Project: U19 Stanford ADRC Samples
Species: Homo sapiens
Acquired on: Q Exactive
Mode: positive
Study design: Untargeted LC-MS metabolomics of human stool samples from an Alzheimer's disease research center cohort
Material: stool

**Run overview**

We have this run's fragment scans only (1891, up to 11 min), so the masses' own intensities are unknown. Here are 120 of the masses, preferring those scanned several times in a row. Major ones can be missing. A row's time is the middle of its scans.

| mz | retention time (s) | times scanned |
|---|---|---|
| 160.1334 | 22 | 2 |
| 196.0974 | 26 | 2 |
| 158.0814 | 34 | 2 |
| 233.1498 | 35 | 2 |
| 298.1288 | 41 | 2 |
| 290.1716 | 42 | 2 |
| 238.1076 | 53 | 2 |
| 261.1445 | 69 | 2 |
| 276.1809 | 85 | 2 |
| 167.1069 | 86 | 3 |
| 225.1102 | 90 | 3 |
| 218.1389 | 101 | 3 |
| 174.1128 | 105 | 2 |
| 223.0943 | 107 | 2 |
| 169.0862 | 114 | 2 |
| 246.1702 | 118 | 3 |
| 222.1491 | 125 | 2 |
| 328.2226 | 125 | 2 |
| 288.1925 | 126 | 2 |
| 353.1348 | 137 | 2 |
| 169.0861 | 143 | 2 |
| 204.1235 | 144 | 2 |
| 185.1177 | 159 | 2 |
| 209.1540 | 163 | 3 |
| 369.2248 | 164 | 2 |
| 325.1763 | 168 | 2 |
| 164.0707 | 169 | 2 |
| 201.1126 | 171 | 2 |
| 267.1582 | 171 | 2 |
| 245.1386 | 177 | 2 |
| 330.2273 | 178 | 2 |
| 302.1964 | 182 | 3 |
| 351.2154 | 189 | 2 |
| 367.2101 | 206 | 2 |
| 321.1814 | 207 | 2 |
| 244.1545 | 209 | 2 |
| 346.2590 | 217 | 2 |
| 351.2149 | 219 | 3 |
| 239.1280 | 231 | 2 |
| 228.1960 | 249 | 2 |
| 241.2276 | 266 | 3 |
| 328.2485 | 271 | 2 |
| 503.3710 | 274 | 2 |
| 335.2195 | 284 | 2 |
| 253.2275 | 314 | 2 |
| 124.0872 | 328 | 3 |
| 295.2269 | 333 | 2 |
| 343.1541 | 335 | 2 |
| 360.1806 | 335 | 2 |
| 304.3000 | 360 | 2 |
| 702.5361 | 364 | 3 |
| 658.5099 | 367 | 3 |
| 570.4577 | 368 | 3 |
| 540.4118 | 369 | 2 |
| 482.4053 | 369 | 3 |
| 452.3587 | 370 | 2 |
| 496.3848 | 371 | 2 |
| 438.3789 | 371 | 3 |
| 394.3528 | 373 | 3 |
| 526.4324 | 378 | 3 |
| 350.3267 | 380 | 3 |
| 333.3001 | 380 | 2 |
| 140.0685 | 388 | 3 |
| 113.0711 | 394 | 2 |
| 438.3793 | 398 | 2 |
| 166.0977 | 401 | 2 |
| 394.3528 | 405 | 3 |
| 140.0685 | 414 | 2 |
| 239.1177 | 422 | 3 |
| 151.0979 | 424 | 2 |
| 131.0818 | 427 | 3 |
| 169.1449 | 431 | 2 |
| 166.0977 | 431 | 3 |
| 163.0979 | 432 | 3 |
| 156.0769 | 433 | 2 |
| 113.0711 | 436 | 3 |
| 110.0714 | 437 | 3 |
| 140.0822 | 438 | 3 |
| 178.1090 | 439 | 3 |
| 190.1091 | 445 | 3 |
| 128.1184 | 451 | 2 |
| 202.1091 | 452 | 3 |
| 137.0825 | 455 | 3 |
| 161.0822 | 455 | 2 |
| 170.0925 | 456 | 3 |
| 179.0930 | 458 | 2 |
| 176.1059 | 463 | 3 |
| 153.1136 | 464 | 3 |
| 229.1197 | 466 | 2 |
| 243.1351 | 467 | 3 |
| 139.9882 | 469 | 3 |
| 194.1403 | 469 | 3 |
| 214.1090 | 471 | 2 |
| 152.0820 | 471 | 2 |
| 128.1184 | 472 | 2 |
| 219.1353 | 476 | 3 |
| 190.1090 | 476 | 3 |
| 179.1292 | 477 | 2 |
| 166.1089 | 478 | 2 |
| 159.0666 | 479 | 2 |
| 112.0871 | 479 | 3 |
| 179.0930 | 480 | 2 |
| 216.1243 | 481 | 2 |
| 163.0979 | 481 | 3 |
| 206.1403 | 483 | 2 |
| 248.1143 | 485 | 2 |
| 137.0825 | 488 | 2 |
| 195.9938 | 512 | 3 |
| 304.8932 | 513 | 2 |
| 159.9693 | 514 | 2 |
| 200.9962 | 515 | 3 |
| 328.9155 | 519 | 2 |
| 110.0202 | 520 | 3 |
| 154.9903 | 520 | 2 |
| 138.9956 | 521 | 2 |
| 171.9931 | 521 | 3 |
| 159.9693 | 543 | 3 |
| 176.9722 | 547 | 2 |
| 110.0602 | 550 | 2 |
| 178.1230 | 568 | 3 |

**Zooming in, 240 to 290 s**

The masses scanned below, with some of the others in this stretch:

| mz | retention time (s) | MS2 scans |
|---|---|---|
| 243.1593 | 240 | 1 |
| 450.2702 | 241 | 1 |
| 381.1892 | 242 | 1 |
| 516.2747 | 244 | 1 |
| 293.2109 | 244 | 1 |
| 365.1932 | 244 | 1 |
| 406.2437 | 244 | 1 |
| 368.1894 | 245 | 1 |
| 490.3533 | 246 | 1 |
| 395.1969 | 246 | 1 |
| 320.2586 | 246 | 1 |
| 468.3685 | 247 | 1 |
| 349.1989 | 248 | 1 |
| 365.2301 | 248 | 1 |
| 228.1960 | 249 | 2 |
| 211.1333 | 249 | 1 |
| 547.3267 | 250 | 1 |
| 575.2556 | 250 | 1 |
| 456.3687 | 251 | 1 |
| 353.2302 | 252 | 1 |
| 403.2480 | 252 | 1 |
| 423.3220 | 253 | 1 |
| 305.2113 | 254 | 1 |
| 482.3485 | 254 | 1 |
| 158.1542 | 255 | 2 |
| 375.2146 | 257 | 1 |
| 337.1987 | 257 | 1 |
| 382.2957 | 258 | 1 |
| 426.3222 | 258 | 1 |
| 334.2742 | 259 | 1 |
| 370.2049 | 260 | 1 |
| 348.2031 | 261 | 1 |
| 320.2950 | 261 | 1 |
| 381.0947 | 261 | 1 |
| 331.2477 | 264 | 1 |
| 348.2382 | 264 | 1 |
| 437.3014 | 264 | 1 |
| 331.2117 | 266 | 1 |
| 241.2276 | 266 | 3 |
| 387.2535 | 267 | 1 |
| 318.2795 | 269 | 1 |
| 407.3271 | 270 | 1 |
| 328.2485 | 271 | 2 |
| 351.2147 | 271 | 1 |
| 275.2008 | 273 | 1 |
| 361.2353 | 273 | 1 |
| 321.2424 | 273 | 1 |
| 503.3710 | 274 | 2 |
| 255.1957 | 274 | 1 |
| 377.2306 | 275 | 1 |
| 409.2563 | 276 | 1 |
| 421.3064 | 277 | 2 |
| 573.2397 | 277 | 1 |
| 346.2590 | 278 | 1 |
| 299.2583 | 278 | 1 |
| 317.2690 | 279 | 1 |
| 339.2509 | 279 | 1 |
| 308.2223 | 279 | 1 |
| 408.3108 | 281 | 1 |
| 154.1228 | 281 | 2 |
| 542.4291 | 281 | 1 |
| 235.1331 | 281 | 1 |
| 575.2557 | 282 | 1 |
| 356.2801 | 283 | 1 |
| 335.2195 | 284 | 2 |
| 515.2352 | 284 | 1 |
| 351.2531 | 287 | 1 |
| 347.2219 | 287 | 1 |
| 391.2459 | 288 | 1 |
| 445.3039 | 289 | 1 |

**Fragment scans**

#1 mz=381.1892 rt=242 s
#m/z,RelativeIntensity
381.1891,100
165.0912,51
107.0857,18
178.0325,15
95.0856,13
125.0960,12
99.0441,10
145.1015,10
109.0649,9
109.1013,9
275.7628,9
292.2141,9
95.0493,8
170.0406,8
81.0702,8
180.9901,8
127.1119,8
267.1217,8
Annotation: Ion formula probably C18H30NaO7+. The call may need more than this one scan.
Peak formulas, by exact mass:
- m/z 81.0702 C6H9+
- m/z 95.0493 C6H7O+
- m/z 95.0856 C7H11+
- m/z 99.0441 C5H7O2+
- m/z 107.0857 C8H11+
- m/z 109.0649 C7H9O+
- m/z 109.1013 C8H13+
- m/z 125.0960 C8H13O+
- m/z 127.1119 C8H15O+
- m/z 145.1015 C11H13+
- m/z 165.0912 C10H13O2+
- m/z 267.1217 C12H20NaO5+
- m/z 381.1891 C18H30NaO7+ precursor

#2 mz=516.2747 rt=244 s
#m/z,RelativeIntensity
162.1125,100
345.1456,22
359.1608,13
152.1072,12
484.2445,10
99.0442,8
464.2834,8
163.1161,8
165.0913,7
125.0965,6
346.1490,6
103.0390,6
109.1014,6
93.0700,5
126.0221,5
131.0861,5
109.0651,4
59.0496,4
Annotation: Small ions: 162.1125 C7H16NO3+, 152.1072 C9H14NO+, 125.0965 C8H13O+, 109.1014 C8H13+, 103.0390 C4H7O3+, 99.0442 C5H7O2+. No formula scored well. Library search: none.

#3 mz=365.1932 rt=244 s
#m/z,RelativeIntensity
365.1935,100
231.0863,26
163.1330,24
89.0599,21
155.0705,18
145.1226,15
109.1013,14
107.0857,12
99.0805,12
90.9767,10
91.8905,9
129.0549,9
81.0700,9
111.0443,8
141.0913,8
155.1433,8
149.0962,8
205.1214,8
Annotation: Ion formula probably C18H30NaO6+. Another ion of the same compound would help confirm this.
Peak formulas, by exact mass:
- m/z 81.0700 C6H9+
- m/z 89.0599 C4H9O2+
- m/z 99.0805 C6H11O+
- m/z 107.0857 C8H11+
- m/z 109.1013 C8H13+
- m/z 111.0443 C6H7O2+
- m/z 129.0549 C6H9O3+
- m/z 141.0913 C8H13O2+
- m/z 145.1226 C8H17O2+
- m/z 149.0962 C10H13O+
- m/z 155.0705 C8H11O3+
- m/z 155.1433 C10H19O+
- m/z 163.1330 C8H19O3+
- m/z 231.0863 C10H15O6+
- m/z 365.1935 C18H30NaO6+ precursor

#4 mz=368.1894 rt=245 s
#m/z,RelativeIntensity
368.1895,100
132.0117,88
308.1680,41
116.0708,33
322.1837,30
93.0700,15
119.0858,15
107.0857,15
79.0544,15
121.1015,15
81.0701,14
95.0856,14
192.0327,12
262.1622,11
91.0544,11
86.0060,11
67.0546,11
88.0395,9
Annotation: C19H30NO4S+; most likely C19H29NO4S as [M+H]+. No structure assigned.
Peak formulas, by exact mass:
- m/z 67.0546 C5H7+
- m/z 79.0544 C6H7+
- m/z 81.0701 C6H9+
- m/z 86.0060 C3H4NS+
- m/z 88.0395 C3H6NO2+
- m/z 91.0544 C7H7+
- m/z 93.0700 C7H9+
- m/z 95.0856 C7H11+
- m/z 107.0857 C8H11+
- m/z 116.0708 C5H10NO2+
- m/z 119.0858 C9H11+
- m/z 121.1015 C9H13+
- m/z 132.0117 C4H6NO2S+
- m/z 192.0327 C6H10NO4S+
- m/z 262.1622 C16H24NS+
- m/z 308.1680 C17H26NO2S+ (C2H4O2 lost)
- m/z 322.1837 C18H28NO2S+ (CH2O2 lost)
- m/z 368.1895 C19H30NO4S+ precursor

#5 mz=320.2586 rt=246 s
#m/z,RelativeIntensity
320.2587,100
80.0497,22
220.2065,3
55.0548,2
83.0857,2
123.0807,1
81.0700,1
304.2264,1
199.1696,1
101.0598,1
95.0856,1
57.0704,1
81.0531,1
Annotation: Composition C20H34NO2+; not identified further.
Peak formulas, by exact mass:
- m/z 55.0548 C4H7+
- m/z 57.0704 C4H9+
- m/z 80.0497 C5H6N+
- m/z 81.0700 C6H9+
- m/z 83.0857 C6H11+
- m/z 95.0856 C7H11+
- m/z 101.0598 C5H9O2+
- m/z 123.0807 C8H11O+
- m/z 199.1696 C12H23O2+
- m/z 220.2065 C15H26N+
- m/z 304.2264 C19H30NO2+ (CH4 lost)
- m/z 320.2587 C20H34NO2+ precursor

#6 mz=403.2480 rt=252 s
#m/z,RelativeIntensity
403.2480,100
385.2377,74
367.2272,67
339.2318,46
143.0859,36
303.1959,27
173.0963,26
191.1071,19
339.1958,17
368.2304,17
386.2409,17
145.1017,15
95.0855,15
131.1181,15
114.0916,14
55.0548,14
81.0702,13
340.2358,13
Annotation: C24H35O5+; most likely C24H34O5 as [M+H]+. No structure assigned. Class: Steroids and steroid derivatives.
Peak formulas, by exact mass:
- m/z 55.0548 C4H7+
- m/z 81.0702 C6H9+
- m/z 95.0855 C7H11+
- m/z 143.0859 C11H11+
- m/z 145.1017 C11H13+
- m/z 173.0963 C12H13O+
- m/z 191.1071 C12H15O2+
- m/z 303.1959 C19H27O3+
- m/z 339.1958 C22H27O3+
- m/z 339.2318 C23H31O2+ (CH2O2 + H2O lost)
- m/z 367.2272 C24H31O3+ (2 H2O lost)
- m/z 385.2377 C24H33O4+ (H2O lost)
- m/z 403.2480 C24H35O5+ precursor
Ranked candidates for C24H34O5 [M+H]+:
- Dehydrocholic acid, CC(CCC(=O)O)C1CCC2C3C(=O)CC4CC(=O)CCC4(C)C3CC(=O)C12C 0.14
- none of these 0.86

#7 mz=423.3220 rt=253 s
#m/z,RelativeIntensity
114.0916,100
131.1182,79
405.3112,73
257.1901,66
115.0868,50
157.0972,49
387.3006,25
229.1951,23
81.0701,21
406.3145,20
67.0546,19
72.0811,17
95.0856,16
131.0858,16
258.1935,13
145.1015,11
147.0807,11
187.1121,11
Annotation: C24H43N2O4+; most likely C24H42N2O4 as [M+H]+. No structure assigned.
Peak formulas, by exact mass:
- m/z 67.0546 C5H7+
- m/z 72.0811 C4H10N+
- m/z 81.0701 C6H9+
- m/z 95.0856 C7H11+
- m/z 114.0916 C6H12NO+
- m/z 115.0868 C5H11N2O+
- m/z 131.0858 C10H11+
- m/z 131.1182 C6H15N2O+
- m/z 145.1015 C11H13+
- m/z 147.0807 C10H11O+
- m/z 157.0972 C7H13N2O2+
- m/z 187.1121 C13H15O+
- m/z 229.1951 C17H25+
- m/z 387.3006 C24H39N2O2+ (2 H2O lost)
- m/z 405.3112 C24H41N2O3+ (H2O lost)

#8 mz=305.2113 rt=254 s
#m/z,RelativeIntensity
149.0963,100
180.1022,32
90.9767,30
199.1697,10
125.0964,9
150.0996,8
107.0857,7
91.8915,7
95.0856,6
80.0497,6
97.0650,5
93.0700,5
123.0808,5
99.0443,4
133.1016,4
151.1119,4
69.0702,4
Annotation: C19H29O3+; most likely C19H28O3 as [M+H]+. No structure assigned.
Peak formulas, by exact mass:
- m/z 69.0702 C5H9+
- m/z 93.0700 C7H9+
- m/z 95.0856 C7H11+
- m/z 97.0650 C6H9O+
- m/z 99.0443 C5H7O2+
- m/z 107.0857 C8H11+
- m/z 123.0808 C8H11O+
- m/z 125.0964 C8H13O+
- m/z 133.1016 C10H13+
- m/z 149.0963 C10H13O+
- m/z 151.1119 C10H15O+
- m/z 199.1697 C12H23O2+
Ranked candidates for C19H28O3 [M+H]+:
- Cc1cc(C)c2c(c1C)OC(C)(CCCC(C)C(=O)O)CC2 (in silico) 0.15
- none of these 0.85

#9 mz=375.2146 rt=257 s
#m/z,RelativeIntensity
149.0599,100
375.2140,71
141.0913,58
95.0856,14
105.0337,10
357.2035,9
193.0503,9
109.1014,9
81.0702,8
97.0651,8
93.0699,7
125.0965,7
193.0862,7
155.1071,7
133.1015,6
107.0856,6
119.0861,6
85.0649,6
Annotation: Ion formula probably C20H32NaO5+.
Peak formulas, by exact mass:
- m/z 81.0702 C6H9+
- m/z 85.0649 C5H9O+
- m/z 93.0699 C7H9+
- m/z 95.0856 C7H11+
- m/z 97.0651 C6H9O+
- m/z 105.0337 C7H5O+
- m/z 107.0856 C8H11+
- m/z 109.1014 C8H13+
- m/z 119.0861 C9H11+
- m/z 125.0965 C8H13O+
- m/z 133.1015 C10H13+
- m/z 141.0913 C8H13O2+
- m/z 149.0599 C9H9O2+
- m/z 155.1071 C9H15O2+
- m/z 193.0503 C10H9O4+
- m/z 193.0862 C11H13O3+
- m/z 357.2035 C20H30NaO4+ (H2O lost)
- m/z 375.2140 C20H32NaO5+ precursor
Ranked candidates for C20H32O5 [M+Na]+:
- Thromboxane A2, CCCCCC(O)C=CC1OC2CC(O2)C1CC=CCCCC(=O)O 0.24
- 15-keto Prostaglandin E1, CCCCCC(=O)C=CC1C(O)CC(=O)C1CCCCCCC(=O)O 0.04
- none of these 0.72

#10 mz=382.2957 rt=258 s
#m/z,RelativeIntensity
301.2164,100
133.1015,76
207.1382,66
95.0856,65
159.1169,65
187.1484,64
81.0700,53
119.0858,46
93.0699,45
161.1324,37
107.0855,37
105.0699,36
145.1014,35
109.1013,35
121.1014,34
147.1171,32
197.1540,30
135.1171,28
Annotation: Ion formula probably C22H40NO4+.
Peak formulas, by exact mass:
- m/z 81.0700 C6H9+
- m/z 93.0699 C7H9+
- m/z 95.0856 C7H11+
- m/z 105.0699 C8H9+
- m/z 107.0855 C8H11+
- m/z 109.1013 C8H13+
- m/z 119.0858 C9H11+
- m/z 121.1014 C9H13+
- m/z 133.1015 C10H13+
- m/z 135.1171 C10H15+
- m/z 145.1014 C11H13+
- m/z 147.1171 C11H15+
- m/z 159.1169 C12H15+
- m/z 161.1324 C12H17+
- m/z 187.1484 C14H19+
- m/z 197.1540 C12H21O2+
- m/z 207.1382 C13H19O2+
- m/z 301.2164 C20H29O2+

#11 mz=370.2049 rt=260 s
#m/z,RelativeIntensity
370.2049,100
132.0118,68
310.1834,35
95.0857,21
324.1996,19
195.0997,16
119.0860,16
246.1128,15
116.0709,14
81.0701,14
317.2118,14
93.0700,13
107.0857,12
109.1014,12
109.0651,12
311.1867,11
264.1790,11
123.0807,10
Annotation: C19H32NO4S+; most likely C19H31NO4S as [M+H]+. No structure assigned.
Peak formulas, by exact mass:
- m/z 81.0701 C6H9+
- m/z 93.0700 C7H9+
- m/z 95.0857 C7H11+
- m/z 107.0857 C8H11+
- m/z 109.0651 C7H9O+
- m/z 109.1014 C8H13+
- m/z 116.0709 C5H10NO2+
- m/z 119.0860 C9H11+
- m/z 123.0807 C8H11O+
- m/z 132.0118 C4H6NO2S+
- m/z 264.1790 C16H26NS+
- m/z 310.1834 C17H28NO2S+ (C2H4O2 lost)
- m/z 324.1996 C18H30NO2S+ (CH2O2 lost)
- m/z 370.2049 C19H32NO4S+ precursor

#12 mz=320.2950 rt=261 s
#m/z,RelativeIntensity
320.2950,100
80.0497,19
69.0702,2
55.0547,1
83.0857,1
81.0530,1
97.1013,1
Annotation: C21H38NO+; most likely C21H38NO as [M]+. No structure assigned. Class: Pyridines and derivatives.
Peak formulas, by exact mass:
- m/z 55.0547 C4H7+
- m/z 69.0702 C5H9+
- m/z 80.0497 C5H6N+
- m/z 83.0857 C6H11+
- m/z 97.1013 C7H13+
- m/z 320.2950 C21H38NO+ precursor
Ranked candidates for C21H38NO [M]+:
- 16-pyridin-1-ium-1-ylhexadecan-1-ol, OCCCCCCCCCCCCCCCC[n+]1ccccc1 0.16
- none of these 0.84

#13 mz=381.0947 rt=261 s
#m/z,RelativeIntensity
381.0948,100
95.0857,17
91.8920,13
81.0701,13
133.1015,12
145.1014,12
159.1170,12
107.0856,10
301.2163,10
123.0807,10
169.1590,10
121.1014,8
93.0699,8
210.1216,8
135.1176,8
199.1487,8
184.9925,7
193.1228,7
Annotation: C19H18NaO7+; most likely C19H18O7 as [M+Na]+. No structure assigned. Class: Benzene and substituted derivatives. Another ion of the same compound would help confirm this.
Peak formulas, by exact mass:
- m/z 81.0701 C6H9+
- m/z 93.0699 C7H9+
- m/z 95.0857 C7H11+
- m/z 107.0856 C8H11+
- m/z 121.1014 C9H13+
- m/z 123.0807 C8H11O+
- m/z 133.1015 C10H13+
- m/z 145.1014 C11H13+
- m/z 159.1170 C12H15+
- m/z 381.0948 C19H18NaO7+ precursor

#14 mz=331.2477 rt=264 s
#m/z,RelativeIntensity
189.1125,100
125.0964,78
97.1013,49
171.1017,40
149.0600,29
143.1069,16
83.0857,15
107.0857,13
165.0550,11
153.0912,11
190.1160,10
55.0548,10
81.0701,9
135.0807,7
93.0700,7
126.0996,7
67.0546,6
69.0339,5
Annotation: C18H35O5+; most likely C18H34O5 as [M+H]+. No structure assigned.
Peak formulas, by exact mass:
- m/z 55.0548 C4H7+
- m/z 67.0546 C5H7+
- m/z 69.0339 C4H5O+
- m/z 81.0701 C6H9+
- m/z 83.0857 C6H11+
- m/z 93.0700 C7H9+
- m/z 97.1013 C7H13+
- m/z 107.0857 C8H11+
- m/z 125.0964 C8H13O+
- m/z 135.0807 C9H11O+
- m/z 143.1069 C8H15O2+
- m/z 149.0600 C9H9O2+
- m/z 153.0912 C9H13O2+
- m/z 171.1017 C9H15O3+
- m/z 189.1125 C9H17O4+

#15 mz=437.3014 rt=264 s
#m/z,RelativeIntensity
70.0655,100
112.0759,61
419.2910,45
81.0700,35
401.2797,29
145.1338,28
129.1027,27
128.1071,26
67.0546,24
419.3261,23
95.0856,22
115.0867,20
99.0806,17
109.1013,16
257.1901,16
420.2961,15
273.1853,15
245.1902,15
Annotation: Ion formula probably C24H41N2O5+.
Peak formulas, by exact mass:
- m/z 67.0546 C5H7+
- m/z 70.0655 C4H8N+
- m/z 81.0700 C6H9+
- m/z 95.0856 C7H11+
- m/z 99.0806 C6H11O+
- m/z 109.1013 C8H13+
- m/z 112.0759 C6H10NO+
- m/z 115.0867 C5H11N2O+
- m/z 128.1071 C7H14NO+
- m/z 129.1027 C6H13N2O+
- m/z 145.1338 C7H17N2O+
- m/z 245.1902 C17H25O+
- m/z 257.1901 C18H25O+
- m/z 273.1853 C18H25O2+
- m/z 401.2797 C24H37N2O3+ (2 H2O lost)
- m/z 419.2910 C24H39N2O4+ (H2O lost)

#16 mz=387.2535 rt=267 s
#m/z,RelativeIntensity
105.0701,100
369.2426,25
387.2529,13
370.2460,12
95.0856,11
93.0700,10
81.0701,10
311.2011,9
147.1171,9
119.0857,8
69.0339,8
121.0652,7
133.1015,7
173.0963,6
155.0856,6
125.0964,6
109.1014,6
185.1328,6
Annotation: Composition C24H35O4+; not identified further.
Peak formulas, by exact mass:
- m/z 69.0339 C4H5O+
- m/z 81.0701 C6H9+
- m/z 93.0700 C7H9+
- m/z 95.0856 C7H11+
- m/z 105.0701 C8H9+
- m/z 109.1014 C8H13+
- m/z 119.0857 C9H11+
- m/z 121.0652 C8H9O+
- m/z 125.0964 C8H13O+
- m/z 133.1015 C10H13+
- m/z 147.1171 C11H15+
- m/z 155.0856 C12H11+
- m/z 173.0963 C12H13O+
- m/z 185.1328 C14H17+
- m/z 311.2011 C21H27O2+ (C3H8O2 lost)
- m/z 369.2426 C24H33O3+ (H2O lost)
- m/z 387.2529 C24H35O4+ precursor

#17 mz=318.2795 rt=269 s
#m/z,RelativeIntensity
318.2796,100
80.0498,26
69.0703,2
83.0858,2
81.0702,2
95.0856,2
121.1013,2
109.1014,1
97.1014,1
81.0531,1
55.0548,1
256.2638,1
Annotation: Composition C21H36NO+; not identified further.
Peak formulas, by exact mass:
- m/z 55.0548 C4H7+
- m/z 69.0703 C5H9+
- m/z 80.0498 C5H6N+
- m/z 81.0702 C6H9+
- m/z 83.0858 C6H11+
- m/z 95.0856 C7H11+
- m/z 97.1014 C7H13+
- m/z 109.1014 C8H13+
- m/z 121.1013 C9H13+
- m/z 318.2796 C21H36NO+ precursor

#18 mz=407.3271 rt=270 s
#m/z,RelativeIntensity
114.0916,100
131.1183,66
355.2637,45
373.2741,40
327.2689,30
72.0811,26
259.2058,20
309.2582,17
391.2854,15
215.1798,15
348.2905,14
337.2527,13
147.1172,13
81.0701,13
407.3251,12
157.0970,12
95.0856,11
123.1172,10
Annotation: Level 4: C24H42N2O3 | [M+H]+.
Peak formulas, by exact mass:
- m/z 72.0811 C4H10N+
- m/z 81.0701 C6H9+
- m/z 95.0856 C7H11+
- m/z 114.0916 C6H12NO+
- m/z 123.1172 C9H15+
- m/z 131.1183 C6H15N2O+
- m/z 147.1172 C11H15+
- m/z 157.0970 C7H13N2O2+
- m/z 215.1798 C16H23+
- m/z 259.2058 C18H27O+
- m/z 309.2582 C23H33+
- m/z 327.2689 C23H35O+
- m/z 348.2905 C22H38NO2+ (C2H5NO lost)
- m/z 407.3251 C24H43N2O3+ precursor

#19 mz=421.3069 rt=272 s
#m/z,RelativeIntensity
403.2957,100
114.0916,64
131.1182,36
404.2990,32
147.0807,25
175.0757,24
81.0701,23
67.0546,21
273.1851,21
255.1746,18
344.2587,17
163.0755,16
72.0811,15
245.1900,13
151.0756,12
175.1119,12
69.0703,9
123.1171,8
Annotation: C24H41N2O4+; most likely C24H40N2O4 as [M+H]+. No structure assigned.
Peak formulas, by exact mass:
- m/z 67.0546 C5H7+
- m/z 69.0703 C5H9+
- m/z 72.0811 C4H10N+
- m/z 81.0701 C6H9+
- m/z 114.0916 C6H12NO+
- m/z 123.1171 C9H15+
- m/z 131.1182 C6H15N2O+
- m/z 147.0807 C10H11O+
- m/z 151.0756 C9H11O2+
- m/z 163.0755 C10H11O2+
- m/z 175.0757 C11H11O2+
- m/z 175.1119 C12H15O+
- m/z 245.1900 C17H25O+
- m/z 273.1851 C18H25O2+
- m/z 344.2587 C22H34NO2+ (C2H7NO2 lost)
- m/z 403.2957 C24H39N2O3+ (H2O lost)

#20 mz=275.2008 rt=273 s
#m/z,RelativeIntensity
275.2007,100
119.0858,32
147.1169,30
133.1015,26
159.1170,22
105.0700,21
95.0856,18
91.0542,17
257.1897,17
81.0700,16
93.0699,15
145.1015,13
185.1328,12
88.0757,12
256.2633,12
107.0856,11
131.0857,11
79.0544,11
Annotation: Composition C18H27O2+; not identified further. Class: Fatty Acyls.
Peak formulas, by exact mass:
- m/z 79.0544 C6H7+
- m/z 81.0700 C6H9+
- m/z 91.0542 C7H7+
- m/z 93.0699 C7H9+
- m/z 95.0856 C7H11+
- m/z 105.0700 C8H9+
- m/z 107.0856 C8H11+
- m/z 119.0858 C9H11+
- m/z 131.0857 C10H11+
- m/z 133.1015 C10H13+
- m/z 145.1015 C11H13+
- m/z 147.1169 C11H15+
- m/z 159.1170 C12H15+
- m/z 185.1328 C14H17+ (C4H10O2 lost)
- m/z 257.1897 C18H25O+ (H2O lost)
- m/z 275.2007 C18H27O2+ precursor

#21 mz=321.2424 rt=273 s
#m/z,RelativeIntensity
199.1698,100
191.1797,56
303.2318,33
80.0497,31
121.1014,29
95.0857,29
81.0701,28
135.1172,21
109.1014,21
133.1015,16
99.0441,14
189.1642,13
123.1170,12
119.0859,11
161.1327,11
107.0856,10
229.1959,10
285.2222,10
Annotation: Composition C20H33O3+; not identified further.
Peak formulas, by exact mass:
- m/z 81.0701 C6H9+
- m/z 95.0857 C7H11+
- m/z 99.0441 C5H7O2+
- m/z 107.0856 C8H11+
- m/z 109.1014 C8H13+
- m/z 119.0859 C9H11+
- m/z 121.1014 C9H13+
- m/z 123.1170 C9H15+
- m/z 133.1015 C10H13+
- m/z 135.1172 C10H15+
- m/z 161.1327 C12H17+
- m/z 189.1642 C14H21+
- m/z 191.1797 C14H23+
- m/z 199.1698 C12H23O2+
- m/z 229.1959 C17H25+ (C3H8O3 lost)
- m/z 285.2222 C20H29O+ (2 H2O lost)
- m/z 303.2318 C20H31O2+ (H2O lost)

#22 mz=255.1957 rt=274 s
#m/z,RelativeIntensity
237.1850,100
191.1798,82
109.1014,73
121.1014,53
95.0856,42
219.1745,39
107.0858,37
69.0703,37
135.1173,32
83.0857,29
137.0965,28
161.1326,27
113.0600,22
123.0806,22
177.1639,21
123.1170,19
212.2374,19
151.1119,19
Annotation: Composition C15H27O3+; not identified further.
Peak formulas, by exact mass:
- m/z 69.0703 C5H9+
- m/z 83.0857 C6H11+
- m/z 95.0856 C7H11+
- m/z 107.0858 C8H11+
- m/z 109.1014 C8H13+
- m/z 113.0600 C6H9O2+
- m/z 121.1014 C9H13+
- m/z 123.0806 C8H11O+
- m/z 123.1170 C9H15+
- m/z 135.1173 C10H15+
- m/z 137.0965 C9H13O+
- m/z 151.1119 C10H15O+
- m/z 161.1326 C12H17+
- m/z 177.1639 C13H21+ (C2H6O3 lost)
- m/z 191.1798 C14H23+ (CH2O2 + H2O lost)
- m/z 219.1745 C15H23O+ (2 H2O lost)
- m/z 237.1850 C15H25O2+ (H2O lost)

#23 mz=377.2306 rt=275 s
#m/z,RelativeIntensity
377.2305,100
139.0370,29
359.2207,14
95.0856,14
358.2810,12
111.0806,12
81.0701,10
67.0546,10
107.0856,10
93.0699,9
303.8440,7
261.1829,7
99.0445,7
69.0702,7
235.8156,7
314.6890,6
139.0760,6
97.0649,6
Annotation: C20H34NaO5+; most likely C20H34O5 as [M+Na]+. No structure assigned.
Peak formulas, by exact mass:
- m/z 67.0546 C5H7+
- m/z 69.0702 C5H9+
- m/z 81.0701 C6H9+
- m/z 93.0699 C7H9+
- m/z 95.0856 C7H11+
- m/z 97.0649 C6H9O+
- m/z 99.0445 C5H7O2+
- m/z 107.0856 C8H11+
- m/z 111.0806 C7H11O+
- m/z 139.0370 C5H8NaO3+
- m/z 139.0760 C8H11O2+
- m/z 261.1829 C15H26NaO2+
- m/z 359.2207 C20H32NaO4+ (H2O lost)
- m/z 377.2305 C20H34NaO5+ precursor
Ranked candidates for C20H34O5 [M+Na]+:
- dinoprost, CCCCCC(O)C=CC1C(O)CC(O)C1CC=CCCCC(=O)O 0.12
- PGD1, CCCCCC(O)C=CC1C(=O)CC(O)C1CCCCCCC(=O)O 0.06
- 6-beta-Prostaglandin I1, CCCCCC(O)C=CC1C(O)CC2OC(CCCCC(=O)O)CC21 0.04
- none of these 0.78

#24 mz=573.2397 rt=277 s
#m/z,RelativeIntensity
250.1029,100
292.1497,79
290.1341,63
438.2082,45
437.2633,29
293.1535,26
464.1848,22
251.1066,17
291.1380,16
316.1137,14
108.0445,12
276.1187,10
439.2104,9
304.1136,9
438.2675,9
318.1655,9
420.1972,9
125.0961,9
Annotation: C33H34FN2O6+; most likely C33H33FN2O6 as [M+H]+. No structure assigned.
Peak formulas, by exact mass:
- m/z 108.0445 C6H6NO+
- m/z 125.0961 C8H13O+
- m/z 250.1029 C17H13FN+
- m/z 276.1187 C19H15FN+
- m/z 290.1341 C20H17FN+
- m/z 292.1497 C20H19FN+
- m/z 318.1655 C22H21FN+
- m/z 437.2633 C32H34F+
- m/z 464.1848 C30H26NO4+

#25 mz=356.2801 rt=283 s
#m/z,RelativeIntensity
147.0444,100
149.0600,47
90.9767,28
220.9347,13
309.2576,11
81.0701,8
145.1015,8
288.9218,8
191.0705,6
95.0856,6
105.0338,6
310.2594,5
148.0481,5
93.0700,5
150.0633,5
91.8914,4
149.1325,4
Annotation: Ion formula probably C20H38NO4+.
Peak formulas, by exact mass:
- m/z 81.0701 C6H9+
- m/z 93.0700 C7H9+
- m/z 95.0856 C7H11+
- m/z 105.0338 C7H5O+
- m/z 145.1015 C11H13+
- m/z 147.0444 C9H7O2+
- m/z 149.0600 C9H9O2+
- m/z 149.1325 C11H17+

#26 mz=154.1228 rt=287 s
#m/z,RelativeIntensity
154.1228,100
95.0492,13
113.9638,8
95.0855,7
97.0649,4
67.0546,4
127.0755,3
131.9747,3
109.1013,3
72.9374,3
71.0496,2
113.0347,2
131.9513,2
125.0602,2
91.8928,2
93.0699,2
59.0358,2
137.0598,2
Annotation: Ion formula probably C9H16NO+.
Peak formulas, by exact mass:
- m/z 67.0546 C5H7+ (C4H9NO lost)
- m/z 71.0496 C4H7O+ (C5H9N lost)
- m/z 93.0699 C7H9+ (C2H7NO lost)
- m/z 95.0492 C6H7O+ (C3H9N lost)
- m/z 95.0855 C7H11+ (C2H5NO lost)
- m/z 97.0649 C6H9O+ (C3H7N lost)
- m/z 109.1013 C8H13+ (CH3NO lost)
- m/z 154.1228 C9H16NO+ precursor
Ranked candidates:
- 5-Methylfurmethide, Cc1ccc(C[N+](C)(C)C)o1 as [M]+ 0.06
- Gabapentin-lactam, O=C1CC2(CCCCC2)CN1 as [M+H]+ 0.06
- none of these 0.88

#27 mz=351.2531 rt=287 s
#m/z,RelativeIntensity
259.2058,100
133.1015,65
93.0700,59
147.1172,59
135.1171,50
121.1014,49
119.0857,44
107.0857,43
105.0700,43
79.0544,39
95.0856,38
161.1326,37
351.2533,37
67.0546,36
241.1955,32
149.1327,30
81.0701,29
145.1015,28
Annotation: Composition C21H35O4+; not identified further.
Peak formulas, by exact mass:
- m/z 67.0546 C5H7+
- m/z 79.0544 C6H7+
- m/z 81.0701 C6H9+
- m/z 93.0700 C7H9+
- m/z 95.0856 C7H11+
- m/z 105.0700 C8H9+
- m/z 107.0857 C8H11+
- m/z 119.0857 C9H11+
- m/z 121.1014 C9H13+
- m/z 133.1015 C10H13+
- m/z 135.1171 C10H15+
- m/z 145.1015 C11H13+
- m/z 147.1172 C11H15+
- m/z 149.1327 C11H17+
- m/z 161.1326 C12H17+
- m/z 241.1955 C18H25+
- m/z 259.2058 C18H27O+ (C3H8O3 lost)
- m/z 351.2533 C21H35O4+ precursor

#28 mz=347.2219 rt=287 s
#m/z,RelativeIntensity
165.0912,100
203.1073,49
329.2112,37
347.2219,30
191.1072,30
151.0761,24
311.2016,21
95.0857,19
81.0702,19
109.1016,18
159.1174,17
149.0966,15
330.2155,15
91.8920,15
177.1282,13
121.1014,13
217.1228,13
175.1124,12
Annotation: Composition C21H31O4+; not identified further.
Peak formulas, by exact mass:
- m/z 81.0702 C6H9+
- m/z 95.0857 C7H11+
- m/z 109.1016 C8H13+
- m/z 121.1014 C9H13+
- m/z 149.0966 C10H13O+
- m/z 151.0761 C9H11O2+
- m/z 159.1174 C12H15+
- m/z 165.0912 C10H13O2+
- m/z 175.1124 C12H15O+
- m/z 177.1282 C12H17O+
- m/z 191.1072 C12H15O2+
- m/z 203.1073 C13H15O2+
- m/z 217.1228 C14H17O2+
- m/z 311.2016 C21H27O2+ (2 H2O lost)
- m/z 329.2112 C21H29O3+ (H2O lost)
- m/z 347.2219 C21H31O4+ precursor

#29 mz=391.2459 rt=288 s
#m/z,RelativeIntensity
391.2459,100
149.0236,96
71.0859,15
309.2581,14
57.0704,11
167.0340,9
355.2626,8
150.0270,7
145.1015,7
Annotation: C21H36NaO5+; most likely C21H36O5 as [M+Na]+. No structure assigned. A better scan would help confirm this.
Peak formulas, by exact mass:
- m/z 57.0704 C4H9+
- m/z 71.0859 C5H11+
- m/z 145.1015 C11H13+
- m/z 149.0236 C8H5O3+
- m/z 167.0340 C8H7O4+
- m/z 391.2459 C21H36NaO5+ precursor

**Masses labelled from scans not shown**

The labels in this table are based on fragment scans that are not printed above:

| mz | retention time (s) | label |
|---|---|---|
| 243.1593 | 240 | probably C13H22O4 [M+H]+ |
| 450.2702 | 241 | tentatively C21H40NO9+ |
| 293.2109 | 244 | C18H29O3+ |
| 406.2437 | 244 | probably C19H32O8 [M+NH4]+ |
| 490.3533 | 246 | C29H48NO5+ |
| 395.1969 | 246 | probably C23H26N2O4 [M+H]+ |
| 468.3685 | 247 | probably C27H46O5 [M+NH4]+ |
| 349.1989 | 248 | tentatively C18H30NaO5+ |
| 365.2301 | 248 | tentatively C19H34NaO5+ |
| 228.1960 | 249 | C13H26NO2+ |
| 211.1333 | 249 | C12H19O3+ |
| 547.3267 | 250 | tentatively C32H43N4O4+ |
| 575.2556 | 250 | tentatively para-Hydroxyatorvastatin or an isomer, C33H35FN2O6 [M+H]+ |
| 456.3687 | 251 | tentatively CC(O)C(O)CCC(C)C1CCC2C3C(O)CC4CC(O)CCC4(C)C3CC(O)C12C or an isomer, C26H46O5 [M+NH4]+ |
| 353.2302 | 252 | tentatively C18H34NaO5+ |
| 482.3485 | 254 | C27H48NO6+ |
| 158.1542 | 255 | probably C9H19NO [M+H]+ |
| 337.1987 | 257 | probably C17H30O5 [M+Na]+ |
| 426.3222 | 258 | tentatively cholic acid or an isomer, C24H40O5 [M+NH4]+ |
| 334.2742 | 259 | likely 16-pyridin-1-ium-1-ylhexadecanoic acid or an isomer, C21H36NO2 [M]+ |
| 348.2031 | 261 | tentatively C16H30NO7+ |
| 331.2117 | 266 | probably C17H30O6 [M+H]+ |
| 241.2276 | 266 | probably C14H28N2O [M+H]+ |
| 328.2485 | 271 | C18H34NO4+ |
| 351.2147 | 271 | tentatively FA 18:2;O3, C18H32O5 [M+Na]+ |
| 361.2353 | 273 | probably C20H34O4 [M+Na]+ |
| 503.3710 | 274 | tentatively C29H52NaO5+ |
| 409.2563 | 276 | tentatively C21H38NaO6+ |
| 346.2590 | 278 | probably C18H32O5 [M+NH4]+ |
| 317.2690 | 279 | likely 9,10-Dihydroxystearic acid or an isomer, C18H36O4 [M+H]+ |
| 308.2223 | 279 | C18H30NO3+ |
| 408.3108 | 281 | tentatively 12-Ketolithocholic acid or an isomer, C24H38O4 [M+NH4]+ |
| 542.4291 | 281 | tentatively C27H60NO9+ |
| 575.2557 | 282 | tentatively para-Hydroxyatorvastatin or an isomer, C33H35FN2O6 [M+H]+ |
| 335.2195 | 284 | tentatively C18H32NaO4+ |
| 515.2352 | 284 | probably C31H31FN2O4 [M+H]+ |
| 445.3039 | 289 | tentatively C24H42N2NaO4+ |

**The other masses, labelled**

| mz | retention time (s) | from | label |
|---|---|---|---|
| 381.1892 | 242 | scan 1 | tentatively C18H30NaO7+ |
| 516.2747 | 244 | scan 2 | not assigned |
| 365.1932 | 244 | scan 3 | tentatively C18H30NaO6+ |
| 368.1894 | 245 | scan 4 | probably C19H29NO4S [M+H]+ |
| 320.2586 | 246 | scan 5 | C20H34NO2+ |
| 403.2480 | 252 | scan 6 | probably C24H34O5 [M+H]+ |
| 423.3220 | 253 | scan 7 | probably C24H42N2O4 [M+H]+ |
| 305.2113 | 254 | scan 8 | probably C19H28O3 [M+H]+ |
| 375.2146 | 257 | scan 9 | tentatively C20H32NaO5+ |
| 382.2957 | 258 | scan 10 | tentatively C22H40NO4+ |
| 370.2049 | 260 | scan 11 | probably C19H31NO4S [M+H]+ |
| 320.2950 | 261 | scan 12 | probably C21H38NO [M]+ |
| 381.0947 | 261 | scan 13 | probably C19H18O7 [M+Na]+ |
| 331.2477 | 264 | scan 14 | probably C18H34O5 [M+H]+ |
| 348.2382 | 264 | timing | probably [M+NH4]+ of the molecule that gives 331.2117 (C17H30O6) |
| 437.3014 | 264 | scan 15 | tentatively C24H41N2O5+ |
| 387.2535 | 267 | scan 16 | C24H35O4+ |
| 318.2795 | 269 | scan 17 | C21H36NO+ |
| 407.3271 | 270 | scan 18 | probably C24H42N2O3 [M+H]+ |
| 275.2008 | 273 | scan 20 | C18H27O2+ |
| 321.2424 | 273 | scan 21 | C20H33O3+ |
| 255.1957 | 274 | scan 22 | C15H27O3+ |
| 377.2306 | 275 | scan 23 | probably C20H34O5 [M+Na]+ |
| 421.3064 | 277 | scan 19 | probably C24H40N2O4 [M+H]+ |
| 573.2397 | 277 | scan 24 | probably C33H33FN2O6 [M+H]+ |
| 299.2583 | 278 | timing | probably [M+H-H2O]+ of the molecule that gives 317.2690 (likely 9,10-Dihydroxystearic acid or an isomer) |
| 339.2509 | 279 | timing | probably [M+Na]+ of the molecule that gives 317.2690 (likely 9,10-Dihydroxystearic acid or an isomer) |
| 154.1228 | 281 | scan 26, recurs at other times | tentatively C9H16NO+ (perhaps background, or a peak's tail) |
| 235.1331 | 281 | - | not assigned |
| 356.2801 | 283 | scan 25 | tentatively C20H38NO4+ |
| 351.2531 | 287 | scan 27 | C21H35O4+ |
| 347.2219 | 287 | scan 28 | C21H31O4+ |
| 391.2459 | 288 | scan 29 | probably C21H36O5 [M+Na]+ |

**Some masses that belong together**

- At 266 s, 2 masses probably come from one molecule, C17H30O6: 331.2117 [M+H]+ and 348.2382 [M+NH4]+.
- At 279 s, 3 masses probably come from one molecule, likely 9,10-Dihydroxystearic acid or an isomer (C18H36O4): 317.2690 [M+H]+, 339.2509 [M+Na]+ and 299.2583 [M+H-H2O]+.